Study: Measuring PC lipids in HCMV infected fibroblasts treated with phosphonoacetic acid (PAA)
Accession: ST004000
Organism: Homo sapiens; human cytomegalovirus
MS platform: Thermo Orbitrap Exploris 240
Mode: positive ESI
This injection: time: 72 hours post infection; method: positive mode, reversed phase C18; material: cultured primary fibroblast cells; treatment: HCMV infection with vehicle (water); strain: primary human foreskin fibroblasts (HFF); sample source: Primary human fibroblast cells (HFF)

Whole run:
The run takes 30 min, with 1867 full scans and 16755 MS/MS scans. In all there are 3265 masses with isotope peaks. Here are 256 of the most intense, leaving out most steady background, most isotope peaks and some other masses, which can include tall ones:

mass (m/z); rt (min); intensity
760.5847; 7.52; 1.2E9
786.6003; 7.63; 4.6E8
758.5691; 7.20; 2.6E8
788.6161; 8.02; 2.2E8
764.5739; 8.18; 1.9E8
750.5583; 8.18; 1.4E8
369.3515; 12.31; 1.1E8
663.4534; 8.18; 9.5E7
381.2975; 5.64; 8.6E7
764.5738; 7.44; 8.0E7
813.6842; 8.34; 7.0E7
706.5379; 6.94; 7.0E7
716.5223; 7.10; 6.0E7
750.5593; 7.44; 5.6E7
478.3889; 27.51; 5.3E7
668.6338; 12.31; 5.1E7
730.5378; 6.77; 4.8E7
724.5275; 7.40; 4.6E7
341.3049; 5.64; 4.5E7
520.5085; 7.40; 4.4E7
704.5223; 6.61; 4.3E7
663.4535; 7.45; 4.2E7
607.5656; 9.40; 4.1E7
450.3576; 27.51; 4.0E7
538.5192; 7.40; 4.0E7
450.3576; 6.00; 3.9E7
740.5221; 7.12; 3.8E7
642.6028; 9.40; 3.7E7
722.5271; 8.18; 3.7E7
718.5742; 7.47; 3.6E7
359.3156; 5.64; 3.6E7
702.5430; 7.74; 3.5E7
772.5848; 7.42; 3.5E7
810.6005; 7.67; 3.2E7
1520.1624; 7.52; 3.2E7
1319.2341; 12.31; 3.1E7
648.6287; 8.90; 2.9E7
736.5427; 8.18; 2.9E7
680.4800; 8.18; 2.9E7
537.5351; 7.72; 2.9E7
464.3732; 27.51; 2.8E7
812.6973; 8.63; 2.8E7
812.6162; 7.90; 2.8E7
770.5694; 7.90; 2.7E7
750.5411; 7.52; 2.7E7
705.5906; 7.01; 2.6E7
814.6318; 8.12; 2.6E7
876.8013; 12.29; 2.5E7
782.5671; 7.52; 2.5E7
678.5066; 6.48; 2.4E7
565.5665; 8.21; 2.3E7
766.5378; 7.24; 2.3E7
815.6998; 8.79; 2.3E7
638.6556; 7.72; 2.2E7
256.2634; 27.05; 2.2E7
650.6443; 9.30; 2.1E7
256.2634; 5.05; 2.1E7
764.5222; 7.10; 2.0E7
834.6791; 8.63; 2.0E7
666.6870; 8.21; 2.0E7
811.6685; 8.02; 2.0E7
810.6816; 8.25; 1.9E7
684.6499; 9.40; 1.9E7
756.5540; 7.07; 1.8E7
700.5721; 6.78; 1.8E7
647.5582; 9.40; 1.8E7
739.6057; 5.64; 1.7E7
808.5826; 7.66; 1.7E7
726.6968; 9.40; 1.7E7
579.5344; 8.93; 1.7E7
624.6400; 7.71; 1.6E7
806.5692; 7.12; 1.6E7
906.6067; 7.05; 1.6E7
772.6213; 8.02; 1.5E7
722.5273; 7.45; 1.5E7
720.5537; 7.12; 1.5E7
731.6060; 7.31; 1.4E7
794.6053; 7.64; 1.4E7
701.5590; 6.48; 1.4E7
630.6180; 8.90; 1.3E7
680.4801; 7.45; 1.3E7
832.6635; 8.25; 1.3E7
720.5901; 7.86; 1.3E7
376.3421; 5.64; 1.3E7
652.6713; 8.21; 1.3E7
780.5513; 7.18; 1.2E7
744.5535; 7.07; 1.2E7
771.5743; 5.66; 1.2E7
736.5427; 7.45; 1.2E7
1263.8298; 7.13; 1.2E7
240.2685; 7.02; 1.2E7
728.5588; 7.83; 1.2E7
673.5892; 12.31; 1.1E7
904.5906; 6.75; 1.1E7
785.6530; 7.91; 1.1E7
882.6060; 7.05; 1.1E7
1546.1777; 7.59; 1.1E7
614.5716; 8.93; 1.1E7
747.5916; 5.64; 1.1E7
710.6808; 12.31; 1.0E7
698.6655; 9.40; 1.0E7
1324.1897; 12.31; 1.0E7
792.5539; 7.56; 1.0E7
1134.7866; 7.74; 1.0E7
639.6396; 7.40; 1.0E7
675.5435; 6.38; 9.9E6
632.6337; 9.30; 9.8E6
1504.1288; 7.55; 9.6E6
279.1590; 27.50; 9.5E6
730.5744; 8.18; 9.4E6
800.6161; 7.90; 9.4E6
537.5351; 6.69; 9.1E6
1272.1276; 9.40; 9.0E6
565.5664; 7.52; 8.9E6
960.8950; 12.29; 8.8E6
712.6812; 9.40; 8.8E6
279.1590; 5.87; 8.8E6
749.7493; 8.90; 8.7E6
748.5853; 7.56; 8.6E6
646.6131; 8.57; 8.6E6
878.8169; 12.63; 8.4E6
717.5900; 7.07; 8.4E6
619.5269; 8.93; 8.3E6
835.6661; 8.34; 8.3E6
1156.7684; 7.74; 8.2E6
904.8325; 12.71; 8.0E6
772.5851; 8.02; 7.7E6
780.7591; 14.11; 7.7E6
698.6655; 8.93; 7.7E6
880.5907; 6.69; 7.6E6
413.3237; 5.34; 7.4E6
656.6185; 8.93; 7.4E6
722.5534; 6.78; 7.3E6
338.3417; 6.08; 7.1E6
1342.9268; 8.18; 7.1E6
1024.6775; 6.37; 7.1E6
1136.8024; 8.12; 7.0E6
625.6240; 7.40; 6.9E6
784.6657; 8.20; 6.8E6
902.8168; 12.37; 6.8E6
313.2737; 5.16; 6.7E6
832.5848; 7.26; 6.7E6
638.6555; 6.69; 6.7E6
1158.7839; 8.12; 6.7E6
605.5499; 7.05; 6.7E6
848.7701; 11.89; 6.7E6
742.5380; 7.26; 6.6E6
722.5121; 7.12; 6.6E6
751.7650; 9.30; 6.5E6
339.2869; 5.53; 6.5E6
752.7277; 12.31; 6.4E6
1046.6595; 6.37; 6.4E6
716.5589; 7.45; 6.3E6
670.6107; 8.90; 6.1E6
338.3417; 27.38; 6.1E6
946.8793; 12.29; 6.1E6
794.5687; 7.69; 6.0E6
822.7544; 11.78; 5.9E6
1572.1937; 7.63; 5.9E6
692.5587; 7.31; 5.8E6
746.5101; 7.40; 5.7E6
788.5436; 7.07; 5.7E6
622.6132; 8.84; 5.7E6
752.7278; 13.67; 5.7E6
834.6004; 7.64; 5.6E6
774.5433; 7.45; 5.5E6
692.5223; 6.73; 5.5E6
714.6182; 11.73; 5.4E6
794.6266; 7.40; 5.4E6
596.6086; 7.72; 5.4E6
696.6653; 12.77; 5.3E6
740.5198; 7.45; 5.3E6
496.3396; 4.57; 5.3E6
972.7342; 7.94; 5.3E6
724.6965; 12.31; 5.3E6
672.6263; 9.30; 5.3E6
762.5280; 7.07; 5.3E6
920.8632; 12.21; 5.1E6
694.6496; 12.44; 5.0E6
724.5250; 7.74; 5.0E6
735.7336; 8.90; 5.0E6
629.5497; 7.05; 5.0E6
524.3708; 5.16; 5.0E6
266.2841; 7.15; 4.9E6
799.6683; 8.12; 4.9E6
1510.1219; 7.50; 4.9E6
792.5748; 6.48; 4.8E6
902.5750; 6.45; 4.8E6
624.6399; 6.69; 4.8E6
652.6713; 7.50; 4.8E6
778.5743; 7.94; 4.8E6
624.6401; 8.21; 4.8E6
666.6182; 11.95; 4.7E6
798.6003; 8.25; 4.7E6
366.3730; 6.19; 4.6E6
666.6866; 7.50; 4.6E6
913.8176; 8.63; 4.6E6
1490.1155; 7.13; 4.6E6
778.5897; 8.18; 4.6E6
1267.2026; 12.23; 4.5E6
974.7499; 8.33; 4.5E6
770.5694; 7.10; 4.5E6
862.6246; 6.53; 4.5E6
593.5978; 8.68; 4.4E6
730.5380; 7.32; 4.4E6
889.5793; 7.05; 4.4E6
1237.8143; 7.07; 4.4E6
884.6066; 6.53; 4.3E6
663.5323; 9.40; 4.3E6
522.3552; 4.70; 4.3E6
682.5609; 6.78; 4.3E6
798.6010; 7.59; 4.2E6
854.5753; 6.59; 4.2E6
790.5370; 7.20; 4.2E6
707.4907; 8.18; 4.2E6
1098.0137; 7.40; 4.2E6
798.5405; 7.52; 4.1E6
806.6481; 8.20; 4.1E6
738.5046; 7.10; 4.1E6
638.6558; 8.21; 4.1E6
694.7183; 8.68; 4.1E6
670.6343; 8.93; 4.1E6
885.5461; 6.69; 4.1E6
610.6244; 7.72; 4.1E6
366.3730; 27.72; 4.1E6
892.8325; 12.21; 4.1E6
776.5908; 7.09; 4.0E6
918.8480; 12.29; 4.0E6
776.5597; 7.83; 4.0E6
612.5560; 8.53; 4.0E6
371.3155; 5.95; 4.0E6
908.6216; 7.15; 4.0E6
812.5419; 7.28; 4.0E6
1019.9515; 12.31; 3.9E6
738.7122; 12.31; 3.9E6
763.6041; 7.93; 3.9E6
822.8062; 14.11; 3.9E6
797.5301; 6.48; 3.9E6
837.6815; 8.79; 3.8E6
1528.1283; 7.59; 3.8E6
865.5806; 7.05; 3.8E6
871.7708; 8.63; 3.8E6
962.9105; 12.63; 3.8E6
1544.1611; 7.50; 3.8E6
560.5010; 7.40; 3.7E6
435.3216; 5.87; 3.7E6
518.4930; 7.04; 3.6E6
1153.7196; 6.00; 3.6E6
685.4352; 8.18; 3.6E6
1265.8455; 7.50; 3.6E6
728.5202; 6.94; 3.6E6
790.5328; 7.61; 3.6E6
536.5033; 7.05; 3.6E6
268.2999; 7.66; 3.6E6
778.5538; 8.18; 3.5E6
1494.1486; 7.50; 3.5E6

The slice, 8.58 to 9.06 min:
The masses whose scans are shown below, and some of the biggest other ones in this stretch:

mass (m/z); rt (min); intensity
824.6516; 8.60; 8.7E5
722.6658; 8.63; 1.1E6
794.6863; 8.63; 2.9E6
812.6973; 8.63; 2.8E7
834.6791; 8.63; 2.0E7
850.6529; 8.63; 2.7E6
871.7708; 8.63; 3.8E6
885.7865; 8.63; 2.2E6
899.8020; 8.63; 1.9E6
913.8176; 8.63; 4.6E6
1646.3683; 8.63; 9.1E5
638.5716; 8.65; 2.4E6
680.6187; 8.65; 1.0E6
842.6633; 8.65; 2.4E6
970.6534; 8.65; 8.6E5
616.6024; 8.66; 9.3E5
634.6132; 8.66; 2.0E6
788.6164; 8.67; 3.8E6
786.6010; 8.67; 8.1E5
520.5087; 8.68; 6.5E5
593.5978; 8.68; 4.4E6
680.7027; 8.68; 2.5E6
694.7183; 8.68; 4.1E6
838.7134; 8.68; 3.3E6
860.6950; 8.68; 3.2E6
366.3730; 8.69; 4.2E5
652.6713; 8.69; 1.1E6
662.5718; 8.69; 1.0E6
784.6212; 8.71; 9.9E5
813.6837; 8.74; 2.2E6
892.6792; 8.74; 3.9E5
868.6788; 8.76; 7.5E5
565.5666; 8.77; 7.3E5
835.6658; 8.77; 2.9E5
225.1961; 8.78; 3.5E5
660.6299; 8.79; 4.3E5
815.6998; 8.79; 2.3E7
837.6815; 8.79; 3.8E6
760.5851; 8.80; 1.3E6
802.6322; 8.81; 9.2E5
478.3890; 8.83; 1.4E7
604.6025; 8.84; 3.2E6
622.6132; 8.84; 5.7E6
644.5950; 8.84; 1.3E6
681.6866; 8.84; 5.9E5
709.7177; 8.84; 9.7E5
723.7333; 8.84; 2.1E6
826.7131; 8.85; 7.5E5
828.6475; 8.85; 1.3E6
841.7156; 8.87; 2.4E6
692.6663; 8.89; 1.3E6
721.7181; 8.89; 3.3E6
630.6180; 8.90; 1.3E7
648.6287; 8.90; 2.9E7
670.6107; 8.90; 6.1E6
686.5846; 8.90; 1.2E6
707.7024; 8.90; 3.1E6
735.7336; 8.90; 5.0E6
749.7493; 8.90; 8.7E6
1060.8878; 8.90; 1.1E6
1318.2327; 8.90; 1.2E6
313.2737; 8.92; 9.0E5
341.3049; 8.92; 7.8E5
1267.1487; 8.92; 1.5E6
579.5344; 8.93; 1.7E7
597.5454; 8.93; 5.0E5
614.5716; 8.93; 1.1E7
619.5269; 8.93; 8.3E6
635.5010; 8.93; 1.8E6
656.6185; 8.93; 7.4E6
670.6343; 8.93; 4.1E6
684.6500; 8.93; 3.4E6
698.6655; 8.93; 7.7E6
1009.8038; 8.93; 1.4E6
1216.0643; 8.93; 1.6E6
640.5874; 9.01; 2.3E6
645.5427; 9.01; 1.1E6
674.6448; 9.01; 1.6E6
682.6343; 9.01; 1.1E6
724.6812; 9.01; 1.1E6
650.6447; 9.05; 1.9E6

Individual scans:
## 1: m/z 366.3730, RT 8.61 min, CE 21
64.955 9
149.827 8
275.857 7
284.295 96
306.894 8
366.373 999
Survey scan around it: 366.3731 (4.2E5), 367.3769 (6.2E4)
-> Ion formula C24H48NO+; adduct and structure open.
Ranked candidates for C24H47NO [M+H]+:
- N-cyclohexyloctadecanamide, CCCCCCCCCCCCCCCCCC(=O)NC1CCCCC1: 0.12
- other: 0.88
Peak assignments:
- 284.295 = C18H38NO+ loss of C6H10
- 366.373 = C24H48NO+ precursor

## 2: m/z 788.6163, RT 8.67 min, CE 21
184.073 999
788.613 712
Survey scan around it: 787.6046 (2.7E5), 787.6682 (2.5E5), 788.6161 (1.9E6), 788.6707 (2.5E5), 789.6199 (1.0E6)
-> [M+H]+ of PC 36:1, C44H86NO8P.
Peak assignments:
- 184.073 = C5H15NO4P+
- 788.613 = C44H87NO8P+ precursor

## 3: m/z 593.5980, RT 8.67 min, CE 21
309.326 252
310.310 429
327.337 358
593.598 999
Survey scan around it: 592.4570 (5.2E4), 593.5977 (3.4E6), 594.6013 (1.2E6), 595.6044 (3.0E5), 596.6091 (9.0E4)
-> Ion formula C38H77N2O2+; adduct and structure open.
Peak assignments:
- 309.326 = C20H41N2+
- 310.310 = C20H40NO+
- 327.337 = C20H43N2O+
- 593.598 = C38H77N2O2+ precursor

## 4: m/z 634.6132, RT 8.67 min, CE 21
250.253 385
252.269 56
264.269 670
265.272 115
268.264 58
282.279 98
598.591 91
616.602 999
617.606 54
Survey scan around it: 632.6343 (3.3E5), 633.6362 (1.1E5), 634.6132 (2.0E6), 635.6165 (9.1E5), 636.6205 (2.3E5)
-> Fragments are those of a ceramide. Mass fits Cer 41:2;O2, C41H79NO3, as [M+H]+.
Peak assignments:
- 250.253 = C17H32N+
- 252.269 = C17H34N+
- 264.269 = C18H34N+
- 268.264 = C17H34NO+
- 282.279 = C18H36NO+
- 598.591 = C41H76NO+ loss of 2 H2O
- 616.602 = C41H78NO2+ loss of H2O

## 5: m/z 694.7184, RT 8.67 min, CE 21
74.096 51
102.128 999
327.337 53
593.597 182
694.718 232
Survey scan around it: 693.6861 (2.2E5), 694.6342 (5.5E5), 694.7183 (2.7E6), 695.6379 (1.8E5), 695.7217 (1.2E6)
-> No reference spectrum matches. Candidate ion formulas, none certain: C44H92N3O2+ 0.89. Under C44H92N3O2+: assigned product ions: 593.597 C38H77N2O2+, 327.337 C20H43N2O+, 102.128 C6H16N+, 74.096 C4H12N+.

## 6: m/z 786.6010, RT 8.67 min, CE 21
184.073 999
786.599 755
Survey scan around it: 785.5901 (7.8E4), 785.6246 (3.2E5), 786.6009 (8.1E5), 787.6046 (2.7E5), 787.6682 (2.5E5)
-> phosphatidylcholine; PC 36:2; C44H84NO8P; [M+H]+. Sum composition; the individual chains are not resolved.
Peak assignments:
- 184.073 = C5H15NO4P+
- 786.599 = C44H85NO8P+ precursor

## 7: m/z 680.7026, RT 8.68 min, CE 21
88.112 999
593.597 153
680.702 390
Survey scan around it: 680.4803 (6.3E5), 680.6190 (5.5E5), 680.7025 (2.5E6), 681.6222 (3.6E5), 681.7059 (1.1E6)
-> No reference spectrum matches. Candidate ion formulas, none certain: C43H90N3O2+ 0.66. Under C43H90N3O2+: fragment formulas: 593.597 C38H77N2O2+, 88.112 C5H14N+.

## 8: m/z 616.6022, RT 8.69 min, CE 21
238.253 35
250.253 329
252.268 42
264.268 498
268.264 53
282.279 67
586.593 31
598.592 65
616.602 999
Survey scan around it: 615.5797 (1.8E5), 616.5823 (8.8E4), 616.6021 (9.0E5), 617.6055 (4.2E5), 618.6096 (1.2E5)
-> Elutes with scan 4, and together they fit one molecule, C41H79NO3, as [M+H]+ there and [M+H-H2O]+ here. So this ion is probably C41H78NO2+.
Peak assignments:
- 238.253 = C16H32N+
- 250.253 = C17H32N+
- 252.268 = C17H34N+
- 264.268 = C18H34N+
- 268.264 = C17H34NO+
- 282.279 = C18H36NO+
- 586.593 = C40H76NO+ loss of CH2O
- 598.592 = C41H76NO+ loss of H2O
- 616.602 = C41H78NO2+ precursor

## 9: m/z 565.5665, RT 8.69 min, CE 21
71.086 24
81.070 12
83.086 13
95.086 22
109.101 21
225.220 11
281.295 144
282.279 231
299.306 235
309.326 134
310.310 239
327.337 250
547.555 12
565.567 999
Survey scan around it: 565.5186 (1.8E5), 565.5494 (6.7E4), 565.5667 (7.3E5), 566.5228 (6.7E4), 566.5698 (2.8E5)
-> Ion formula C36H73N2O2+; adduct and structure open.
Peak assignments:
- 71.086 = C5H11+
- 81.070 = C6H9+
- 83.086 = C6H11+
- 95.086 = C7H11+
- 109.101 = C8H13+
- 225.220 = C15H29O+
- 281.295 = C18H37N2+
- 282.279 = C18H36NO+
- 299.306 = C18H39N2O+
- 309.326 = C20H41N2+
- 310.310 = C20H40NO+
- 327.337 = C20H43N2O+
- 547.555 = C36H71N2O+ loss of H2O
- 565.567 = C36H73N2O2+ precursor

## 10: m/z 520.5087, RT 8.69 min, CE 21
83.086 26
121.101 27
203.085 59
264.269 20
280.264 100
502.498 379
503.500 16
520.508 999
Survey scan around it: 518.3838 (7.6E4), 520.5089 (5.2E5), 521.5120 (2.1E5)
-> Ion formula C34H66NO2+; adduct and structure open.
Peak assignments:
- 83.086 = C6H11+
- 121.101 = C9H13+
- 264.269 = C18H34N+
- 280.264 = C18H34NO+
- 502.498 = C34H64NO+ loss of H2O
- 520.508 = C34H66NO2+ precursor

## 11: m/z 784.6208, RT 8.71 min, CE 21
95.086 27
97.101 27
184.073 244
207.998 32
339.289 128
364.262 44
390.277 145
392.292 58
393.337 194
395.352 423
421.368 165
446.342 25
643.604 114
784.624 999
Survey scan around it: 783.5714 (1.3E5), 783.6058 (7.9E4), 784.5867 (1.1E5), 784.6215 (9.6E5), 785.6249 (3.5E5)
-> Ion formula C45H87NO7P+; adduct and structure open.
Peak assignments:
- 95.086 = C7H11+
- 97.101 = C7H13+
- 184.073 = C5H15NO4P+
- 339.289 = C21H39O3+
- 364.262 = C25H34NO+
- 390.277 = C20H41NO4P+
- 392.292 = C20H43NO4P+
- 393.337 = C25H45O3+
- 395.352 = C25H47O3+
- 421.368 = C27H49O3+
- 643.604 = C43H79O3+ loss of C2H8NO4P
- 784.624 = C45H87NO7P+ precursor

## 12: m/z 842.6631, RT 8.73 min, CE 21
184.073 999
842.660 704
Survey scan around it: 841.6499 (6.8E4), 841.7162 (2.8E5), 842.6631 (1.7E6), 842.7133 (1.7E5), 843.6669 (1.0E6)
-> Likely formula C48H92NO8P ([M+H]+, ion C48H93NO8P+). Likely class: Glycerophospholipids.
Peak assignments:
- 184.073 = C5H15NO4P+
- 842.660 = C48H93NO8P+ precursor

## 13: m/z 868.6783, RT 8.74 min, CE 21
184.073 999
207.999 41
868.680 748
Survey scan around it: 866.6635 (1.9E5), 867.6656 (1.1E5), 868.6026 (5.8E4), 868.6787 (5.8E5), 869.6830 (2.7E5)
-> phosphatidylcholine; PC 42:3; C50H94NO8P; [M+H]+. Only the total of carbons and double bonds is known.
Peak assignments:
- 184.073 = C5H15NO4P+
- 868.680 = C50H95NO8P+ precursor

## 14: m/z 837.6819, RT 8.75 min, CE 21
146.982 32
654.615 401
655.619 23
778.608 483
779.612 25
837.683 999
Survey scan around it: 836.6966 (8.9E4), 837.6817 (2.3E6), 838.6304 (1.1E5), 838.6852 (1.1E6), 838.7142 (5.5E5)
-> Ion formula C47H95N2NaO6P+; adduct and structure open.
Peak assignments:
- 146.982 = C2H5NaO4P+
- 654.615 = C42H81NNaO2+ loss of C5H14NO4P
- 778.608 = C44H86NNaO6P+ loss of C3H9N
- 837.683 = C47H95N2NaO6P+ precursor

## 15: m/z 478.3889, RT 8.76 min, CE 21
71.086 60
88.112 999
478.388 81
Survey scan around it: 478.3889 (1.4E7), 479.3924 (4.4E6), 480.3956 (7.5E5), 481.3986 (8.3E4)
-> Tentative composition C29H52NO4+.
Peak assignments:
- 71.086 = C5H11+
- 88.112 = C5H14N+
- 478.388 = C29H52NO4+ precursor

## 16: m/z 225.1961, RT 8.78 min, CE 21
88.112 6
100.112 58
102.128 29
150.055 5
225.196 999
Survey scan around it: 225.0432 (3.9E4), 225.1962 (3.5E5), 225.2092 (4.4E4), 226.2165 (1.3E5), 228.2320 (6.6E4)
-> Best structure, with high confidence: Dicyclohexylurea, O=C(NC1CCCCC1)NC1CCCCC1 (C13H24N2O, [M+H]+).
Ranked candidates for C13H24N2O [M+H]+:
- Dicyclohexylurea, O=C(NC1CCCCC1)NC1CCCCC1: 0.92
- other: 0.08
Peak assignments:
- 88.112 = C5H14N+ loss of C8H11NO
- 100.112 = C6H14N+ loss of C7H11NO
- 102.128 = C6H16N+ loss of C7H9NO
- 225.196 = C13H25N2O+ precursor

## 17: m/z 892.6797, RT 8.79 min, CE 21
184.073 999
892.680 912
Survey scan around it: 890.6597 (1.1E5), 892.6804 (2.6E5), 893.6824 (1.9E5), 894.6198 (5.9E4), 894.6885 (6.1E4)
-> [M+H]+ of PC 44:5, C52H94NO8P (rule-based lipid annotation).
Peak assignments:
- 184.073 = C5H15NO4P+
- 892.680 = C52H95NO8P+ precursor

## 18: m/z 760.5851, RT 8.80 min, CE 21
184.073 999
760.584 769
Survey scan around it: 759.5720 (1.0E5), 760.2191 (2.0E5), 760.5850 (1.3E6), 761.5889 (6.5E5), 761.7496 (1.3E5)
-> Lipid: PC 34:1 (C42H82NO8P, [M+H]+). Only the total of carbons and double bonds is known.
Peak assignments:
- 184.073 = C5H15NO4P+
- 760.584 = C42H83NO8P+ precursor

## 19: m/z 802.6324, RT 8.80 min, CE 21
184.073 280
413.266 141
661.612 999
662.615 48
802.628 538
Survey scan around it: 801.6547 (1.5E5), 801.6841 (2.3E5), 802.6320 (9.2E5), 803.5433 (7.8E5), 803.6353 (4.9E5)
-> Ion formula C45H89NO8P+; adduct and structure open. Likely class: Glycerophospholipids.
Peak assignments:
- 184.073 = C5H15NO4P+
- 413.266 = C19H42O7P+
- 661.612 = C43H81O4+ loss of C2H8NO4P
- 802.628 = C45H89NO8P+ precursor

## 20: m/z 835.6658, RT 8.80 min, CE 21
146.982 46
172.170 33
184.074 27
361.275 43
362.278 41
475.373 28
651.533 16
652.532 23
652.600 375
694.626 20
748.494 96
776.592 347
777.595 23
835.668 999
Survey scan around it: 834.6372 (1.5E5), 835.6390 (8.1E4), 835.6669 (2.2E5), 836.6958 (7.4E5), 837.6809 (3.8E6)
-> Likely formula C47H93N2O6P ([M+Na]+, ion C47H93N2NaO6P+).
Peak assignments:
- 146.982 = C2H5NaO4P+
- 172.170 = C10H22NO+
- 652.600 = C42H79NNaO2+ loss of C5H14NO4P
- 694.626 = C43H85NO3P+ loss of C4H8NNaO3
- 776.592 = C44H84NNaO6P+ loss of C3H9N
- 835.668 = C47H93N2NaO6P+ precursor

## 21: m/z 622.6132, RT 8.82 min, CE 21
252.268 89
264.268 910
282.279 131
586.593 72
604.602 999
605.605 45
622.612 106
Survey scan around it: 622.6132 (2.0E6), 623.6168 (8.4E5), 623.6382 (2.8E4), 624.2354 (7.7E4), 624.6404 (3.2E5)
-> [M+H]+ of Cer 18:1;O2/22:0, C40H79NO3 (rule-based lipid annotation). Double-bond positions are not determined.
Peak assignments:
- 252.268 = C17H34N+
- 264.268 = C18H34N+
- 282.279 = C18H36NO+
- 586.593 = C40H76NO+ loss of 2 H2O
- 604.602 = C40H78NO2+ loss of H2O
- 622.612 = C40H80NO3+ precursor

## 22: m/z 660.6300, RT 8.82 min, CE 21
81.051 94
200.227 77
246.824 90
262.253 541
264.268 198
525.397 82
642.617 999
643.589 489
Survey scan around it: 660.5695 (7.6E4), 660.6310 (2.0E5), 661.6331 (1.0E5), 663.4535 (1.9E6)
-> Formula C43H81NO3 ([M+H]+), rings plus double bonds: 4. No structure assigned.
Peak assignments:
- 262.253 = C18H32N+
- 264.268 = C18H34N+
- 642.617 = C43H80NO2+ loss of H2O

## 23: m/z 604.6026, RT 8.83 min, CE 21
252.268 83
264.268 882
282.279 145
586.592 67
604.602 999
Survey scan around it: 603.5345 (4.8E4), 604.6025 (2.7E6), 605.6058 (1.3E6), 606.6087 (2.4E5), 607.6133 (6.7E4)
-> Comes out with scan 21, and together they fit one molecule, C40H79NO3, as [M+H]+ there and [M+H-H2O]+ here. The ion is then C40H78NO2+.
Peak assignments:
- 252.268 = C17H34N+
- 264.268 = C18H34N+
- 282.279 = C18H36NO+
- 586.592 = C40H76NO+ loss of H2O
- 604.602 = C40H78NO2+ precursor

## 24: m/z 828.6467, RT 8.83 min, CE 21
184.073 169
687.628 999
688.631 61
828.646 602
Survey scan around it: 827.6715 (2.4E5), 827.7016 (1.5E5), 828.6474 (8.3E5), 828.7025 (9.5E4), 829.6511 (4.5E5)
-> Ion formula C47H91NO8P+; adduct and structure open.
Peak assignments:
- 184.073 = C5H15NO4P+
- 687.628 = C45H83O4+ loss of C2H8NO4P
- 828.646 = C47H91NO8P+ precursor

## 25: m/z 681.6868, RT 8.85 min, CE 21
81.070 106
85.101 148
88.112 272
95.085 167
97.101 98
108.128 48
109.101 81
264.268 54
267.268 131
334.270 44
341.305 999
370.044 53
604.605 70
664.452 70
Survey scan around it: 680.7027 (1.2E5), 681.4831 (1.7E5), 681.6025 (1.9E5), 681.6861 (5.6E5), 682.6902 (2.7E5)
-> C43H89N2O3+ fits the precursor's mass; [M+H]+ of C43H88N2O3. Structure not assigned.
Peak assignments:
- 81.070 = C6H9+
- 85.101 = C6H13+
- 88.112 = C5H14N+
- 95.085 = C7H11+
- 97.101 = C7H13+
- 109.101 = C8H13+
- 264.268 = C18H34N+
- 267.268 = C18H35O+
- 341.305 = C21H41O3+

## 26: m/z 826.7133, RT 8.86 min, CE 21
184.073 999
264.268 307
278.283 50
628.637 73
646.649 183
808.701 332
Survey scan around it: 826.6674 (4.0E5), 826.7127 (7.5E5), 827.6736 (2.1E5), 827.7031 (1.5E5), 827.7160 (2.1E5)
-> [M+H]+ of HexCer 18:1;O2/25:0, C49H95NO8 (rule-based lipid annotation).
Peak assignments:
- 264.268 = C18H34N+
- 278.283 = C19H36N+
- 628.637 = C43H82NO+ loss of C6H14O7
- 646.649 = C43H84NO2+ loss of C6H12O6
- 808.701 = C49H94NO7+ loss of H2O

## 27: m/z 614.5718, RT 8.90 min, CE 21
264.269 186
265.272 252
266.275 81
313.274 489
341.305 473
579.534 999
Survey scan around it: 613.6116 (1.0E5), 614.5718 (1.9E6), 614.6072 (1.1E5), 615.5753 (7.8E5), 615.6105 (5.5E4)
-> diacylglycerol; DG 16:0_18:0; C37H72O5; [M+NH4]+. Branching and the place of the chain on the backbone are not determined.
Peak assignments:
- 264.269 = C18H34N+
- 313.274 = C19H37O3+
- 341.305 = C21H41O3+
- 579.534 = C37H71O4+ loss of H2O + NH3

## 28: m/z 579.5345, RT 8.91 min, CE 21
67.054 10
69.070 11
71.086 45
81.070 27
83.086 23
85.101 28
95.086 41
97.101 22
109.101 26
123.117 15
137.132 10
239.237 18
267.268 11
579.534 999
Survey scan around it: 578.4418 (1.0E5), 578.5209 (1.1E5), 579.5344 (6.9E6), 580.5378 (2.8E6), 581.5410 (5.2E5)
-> Comes out with scan 27, whose fragments include this mass, so it may be a piece broken off in the ion source. From this scan alone: Ion formula C37H71O4+; adduct and structure open.
Peak assignments:
- 67.054 = C5H7+
- 69.070 = C5H9+
- 71.086 = C5H11+
- 81.070 = C6H9+
- 83.086 = C6H11+
- 85.101 = C6H13+
- 95.086 = C7H11+
- 97.101 = C7H13+
- 109.101 = C8H13+
- 123.117 = C9H15+
- 137.132 = C10H17+
- 239.237 = C16H31O+
- 267.268 = C18H35O+
- 579.534 = C37H71O4+ precursor

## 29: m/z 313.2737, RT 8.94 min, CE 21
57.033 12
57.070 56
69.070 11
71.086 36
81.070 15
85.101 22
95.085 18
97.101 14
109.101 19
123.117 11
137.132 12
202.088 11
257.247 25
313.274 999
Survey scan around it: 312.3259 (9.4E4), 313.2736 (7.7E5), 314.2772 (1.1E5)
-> Elutes with scan 27, which has this ion among its fragments, so it may be a piece formed before the scan. Without that clue: Ion formula C19H37O3+; adduct and structure open.
Peak assignments:
- 57.033 = C3H5O+
- 57.070 = C4H9+
- 69.070 = C5H9+
- 71.086 = C5H11+
- 81.070 = C6H9+
- 85.101 = C6H13+
- 95.085 = C7H11+
- 97.101 = C7H13+
- 109.101 = C8H13+
- 123.117 = C9H15+ loss of C10H22O3
- 137.132 = C10H17+ loss of C9H20O3
- 257.247 = C16H33O2+ loss of C3H4O
- 313.274 = C19H37O3+ precursor

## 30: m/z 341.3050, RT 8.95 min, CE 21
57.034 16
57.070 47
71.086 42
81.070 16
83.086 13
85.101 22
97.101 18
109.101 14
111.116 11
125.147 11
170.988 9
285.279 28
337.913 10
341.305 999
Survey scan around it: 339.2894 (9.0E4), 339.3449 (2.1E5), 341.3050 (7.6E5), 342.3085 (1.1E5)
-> Elutes with scan 27, which has this ion among its fragments, so it may be a piece formed before the scan. From this scan alone: Ion formula C21H41O3+; adduct and structure open.
Peak assignments:
- 57.034 = C3H5O+
- 57.070 = C4H9+
- 71.086 = C5H11+
- 81.070 = C6H9+
- 83.086 = C6H11+
- 85.101 = C6H13+
- 97.101 = C7H13+
- 109.101 = C8H13+
- 111.116 = C8H15+
- 285.279 = C18H37O2+ loss of C3H4O
- 341.305 = C21H41O3+ precursor

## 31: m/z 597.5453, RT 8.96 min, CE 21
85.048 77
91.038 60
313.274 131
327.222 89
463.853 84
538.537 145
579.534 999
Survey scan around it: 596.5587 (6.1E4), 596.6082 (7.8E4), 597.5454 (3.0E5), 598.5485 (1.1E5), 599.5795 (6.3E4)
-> Appears at about the same time as scan 27, and together they fit one molecule, C37H72O5, as [M+NH4]+ there and [M+H]+ here. So this ion is probably C37H73O5+.
Peak assignments:
- 91.038 = C3H7O3+
- 313.274 = C19H37O3+
- 579.534 = C37H71O4+ loss of H2O

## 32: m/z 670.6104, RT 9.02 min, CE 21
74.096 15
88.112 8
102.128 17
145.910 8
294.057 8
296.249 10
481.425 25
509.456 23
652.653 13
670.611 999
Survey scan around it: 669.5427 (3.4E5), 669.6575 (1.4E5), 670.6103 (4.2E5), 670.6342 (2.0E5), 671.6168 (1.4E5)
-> [M+Na]+ of Cer 42:2;O2, C42H81NO3. This ion alone may not settle the call.
Peak assignments:
- 74.096 = C4H12N+
- 88.112 = C5H14N+
- 102.128 = C6H16N+
- 296.249 = C22H32+•
- 670.611 = C42H81NNaO3+ precursor

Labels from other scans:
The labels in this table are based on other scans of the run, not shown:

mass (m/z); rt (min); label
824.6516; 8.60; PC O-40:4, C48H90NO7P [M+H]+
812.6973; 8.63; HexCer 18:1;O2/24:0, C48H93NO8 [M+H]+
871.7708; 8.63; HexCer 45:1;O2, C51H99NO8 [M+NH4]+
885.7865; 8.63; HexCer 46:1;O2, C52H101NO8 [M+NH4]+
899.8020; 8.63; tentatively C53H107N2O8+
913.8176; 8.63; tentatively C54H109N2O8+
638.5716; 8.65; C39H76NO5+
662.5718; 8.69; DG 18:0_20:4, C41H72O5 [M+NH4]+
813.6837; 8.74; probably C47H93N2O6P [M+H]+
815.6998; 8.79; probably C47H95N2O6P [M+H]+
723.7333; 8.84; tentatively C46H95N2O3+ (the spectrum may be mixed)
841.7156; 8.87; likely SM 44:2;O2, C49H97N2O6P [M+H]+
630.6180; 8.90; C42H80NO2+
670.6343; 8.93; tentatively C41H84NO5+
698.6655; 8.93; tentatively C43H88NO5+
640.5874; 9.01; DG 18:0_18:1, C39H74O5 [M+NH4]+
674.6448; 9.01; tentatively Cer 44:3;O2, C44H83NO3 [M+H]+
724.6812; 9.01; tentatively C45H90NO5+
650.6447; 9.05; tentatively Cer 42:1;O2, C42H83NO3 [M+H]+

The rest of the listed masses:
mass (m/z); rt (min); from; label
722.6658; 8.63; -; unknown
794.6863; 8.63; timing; probably [M+H-H2O]+ of the molecule that gives 812.6973 (HexCer 18:1;O2/24:0)
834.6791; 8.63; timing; probably [M+Na]+ of the molecule that gives 812.6973 (HexCer 18:1;O2/24:0)
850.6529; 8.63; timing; probably [M+K]+ of the molecule that gives 812.6973 (HexCer 18:1;O2/24:0)
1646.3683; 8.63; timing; probably [2M+Na]+ of the molecule that gives 812.6973 (HexCer 18:1;O2/24:0)
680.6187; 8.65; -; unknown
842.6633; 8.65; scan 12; probably C48H92NO8P [M+H]+
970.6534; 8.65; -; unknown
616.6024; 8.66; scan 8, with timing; probably [M+H-H2O]+ of the molecule that gives 634.6132 (Cer 41:2;O2)
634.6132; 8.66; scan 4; Cer 41:2;O2, C41H79NO3 [M+H]+
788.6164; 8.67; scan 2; PC 36:1, C44H86NO8P [M+H]+
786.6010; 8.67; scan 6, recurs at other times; PC 36:2, C44H84NO8P [M+H]+ (perhaps background, or a peak's tail)
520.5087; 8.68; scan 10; C34H66NO2+
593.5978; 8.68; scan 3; C38H77N2O2+
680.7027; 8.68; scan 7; unknown
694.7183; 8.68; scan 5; unknown
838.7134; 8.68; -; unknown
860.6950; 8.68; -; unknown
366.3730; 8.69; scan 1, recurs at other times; C24H48NO+ (perhaps background, or a peak's tail)
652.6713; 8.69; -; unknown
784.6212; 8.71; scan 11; C45H87NO7P+
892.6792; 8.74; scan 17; PC 44:5, C52H94NO8P [M+H]+
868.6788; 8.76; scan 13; PC 42:3, C50H94NO8P [M+H]+
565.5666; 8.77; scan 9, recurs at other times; C36H73N2O2+ (perhaps background, or a peak's tail)
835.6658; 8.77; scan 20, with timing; probably [M+Na]+ of the molecule that gives 813.6837 (C47H93N2O6P)
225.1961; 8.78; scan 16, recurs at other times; Dicyclohexylurea, C13H24N2O [M+H]+, usually a lab contaminant (perhaps background, or a peak's tail)
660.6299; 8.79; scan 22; probably C43H81NO3 [M+H]+
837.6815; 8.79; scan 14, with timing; probably [M+Na]+ of the molecule that gives 815.6998 (C47H95N2O6P)
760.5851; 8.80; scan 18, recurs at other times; PC 34:1, C42H82NO8P [M+H]+ (perhaps background, or a peak's tail)
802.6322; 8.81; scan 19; C45H89NO8P+
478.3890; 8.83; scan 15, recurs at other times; tentatively C29H52NO4+ (perhaps background, or a peak's tail)
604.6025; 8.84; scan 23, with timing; probably [M+H-H2O]+ of the molecule that gives 622.6132 (Cer 18:1;O2/22:0)
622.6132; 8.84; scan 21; Cer 18:1;O2/22:0, C40H79NO3 [M+H]+
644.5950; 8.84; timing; probably [M+Na]+ of the molecule that gives 622.6132 (Cer 18:1;O2/22:0)
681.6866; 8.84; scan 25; probably C43H88N2O3 [M+H]+
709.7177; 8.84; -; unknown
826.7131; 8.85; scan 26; HexCer 18:1;O2/25:0, C49H95NO8 [M+H]+
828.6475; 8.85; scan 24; C47H91NO8P+
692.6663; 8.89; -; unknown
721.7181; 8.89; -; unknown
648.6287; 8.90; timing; probably [M+H]+ of the molecule that gives 670.6107 (likely Cer 42:2;O2)
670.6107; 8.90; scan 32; likely Cer 42:2;O2, C42H81NO3 [M+Na]+
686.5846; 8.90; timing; probably [M+K]+ of the molecule that gives 670.6107 (likely Cer 42:2;O2)
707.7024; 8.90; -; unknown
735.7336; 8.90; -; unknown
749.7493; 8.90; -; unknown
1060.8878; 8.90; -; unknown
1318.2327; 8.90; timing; probably [2M+Na]+ of the molecule that gives 670.6107 (likely Cer 42:2;O2)
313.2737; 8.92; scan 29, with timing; C19H37O3+, probably an in-source fragment of the molecule that gives 614.5716 (DG 16:0_18:0)
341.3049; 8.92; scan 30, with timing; C21H41O3+, probably an in-source fragment of the molecule that gives 614.5716 (DG 16:0_18:0)
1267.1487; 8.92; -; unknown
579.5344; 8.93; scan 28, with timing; C37H71O4+, probably an in-source fragment of the molecule that gives 614.5716 (DG 16:0_18:0)
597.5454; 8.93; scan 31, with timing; probably [M+H]+ of the molecule that gives 614.5716 (DG 16:0_18:0)
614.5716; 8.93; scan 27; DG 16:0_18:0, C37H72O5 [M+NH4]+
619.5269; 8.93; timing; probably [M+Na]+ of the molecule that gives 614.5716 (DG 16:0_18:0)
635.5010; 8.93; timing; probably [M+K]+ of the molecule that gives 614.5716 (DG 16:0_18:0)
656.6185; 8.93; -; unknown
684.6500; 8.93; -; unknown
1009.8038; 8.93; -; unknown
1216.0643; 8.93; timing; probably [2M+Na]+ of the molecule that gives 614.5716 (DG 16:0_18:0)
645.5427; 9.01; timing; probably [M+Na]+ of the molecule that gives 640.5874 (DG 18:0_18:1)
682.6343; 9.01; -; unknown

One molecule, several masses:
- At 8.63 min, 5 masses probably come from one molecule, HexCer 18:1;O2/24:0 (C48H93NO8): 812.6973 [M+H]+, 834.6791 [M+Na]+, 850.6529 [M+K]+, 794.6863 [M+H-H2O]+ and 1646.3683 [2M+Na]+.
- At 8.66 min, 2 masses probably come from one molecule, Cer 41:2;O2 (C41H79NO3): 634.6132 [M+H]+ and 616.6024 [M+H-H2O]+.
- At 8.74 min, 2 masses probably come from one molecule, C47H93N2O6P: 813.6837 [M+H]+ and 835.6658 [M+Na]+.
- At 8.79 min, 2 masses probably come from one molecule, C47H95N2O6P: 815.6998 [M+H]+ and 837.6815 [M+Na]+.
- At 8.84 min, 3 masses probably come from one molecule, Cer 18:1;O2/22:0 (C40H79NO3): 622.6132 [M+H]+, 644.5950 [M+Na]+ and 604.6025 [M+H-H2O]+.
- At 8.90 min, 4 masses probably come from one molecule, likely Cer 42:2;O2 (C42H81NO3): 670.6107 [M+Na]+, 648.6287 [M+H]+, 686.5846 [M+K]+ and 1318.2327 [2M+Na]+.
- At 8.93 min, 8 masses probably come from one molecule, DG 16:0_18:0 (C37H72O5): 614.5716 [M+NH4]+, 597.5454 [M+H]+, 619.5269 [M+Na]+, 635.5010 [M+K]+, 1216.0643 [2M+Na]+, 313.2737 fragment, 341.3049 fragment and 579.5344 fragment.
- At 9.01 min, 2 masses probably come from one molecule, DG 18:0_18:1 (C39H74O5): 640.5874 [M+NH4]+ and 645.5427 [M+Na]+.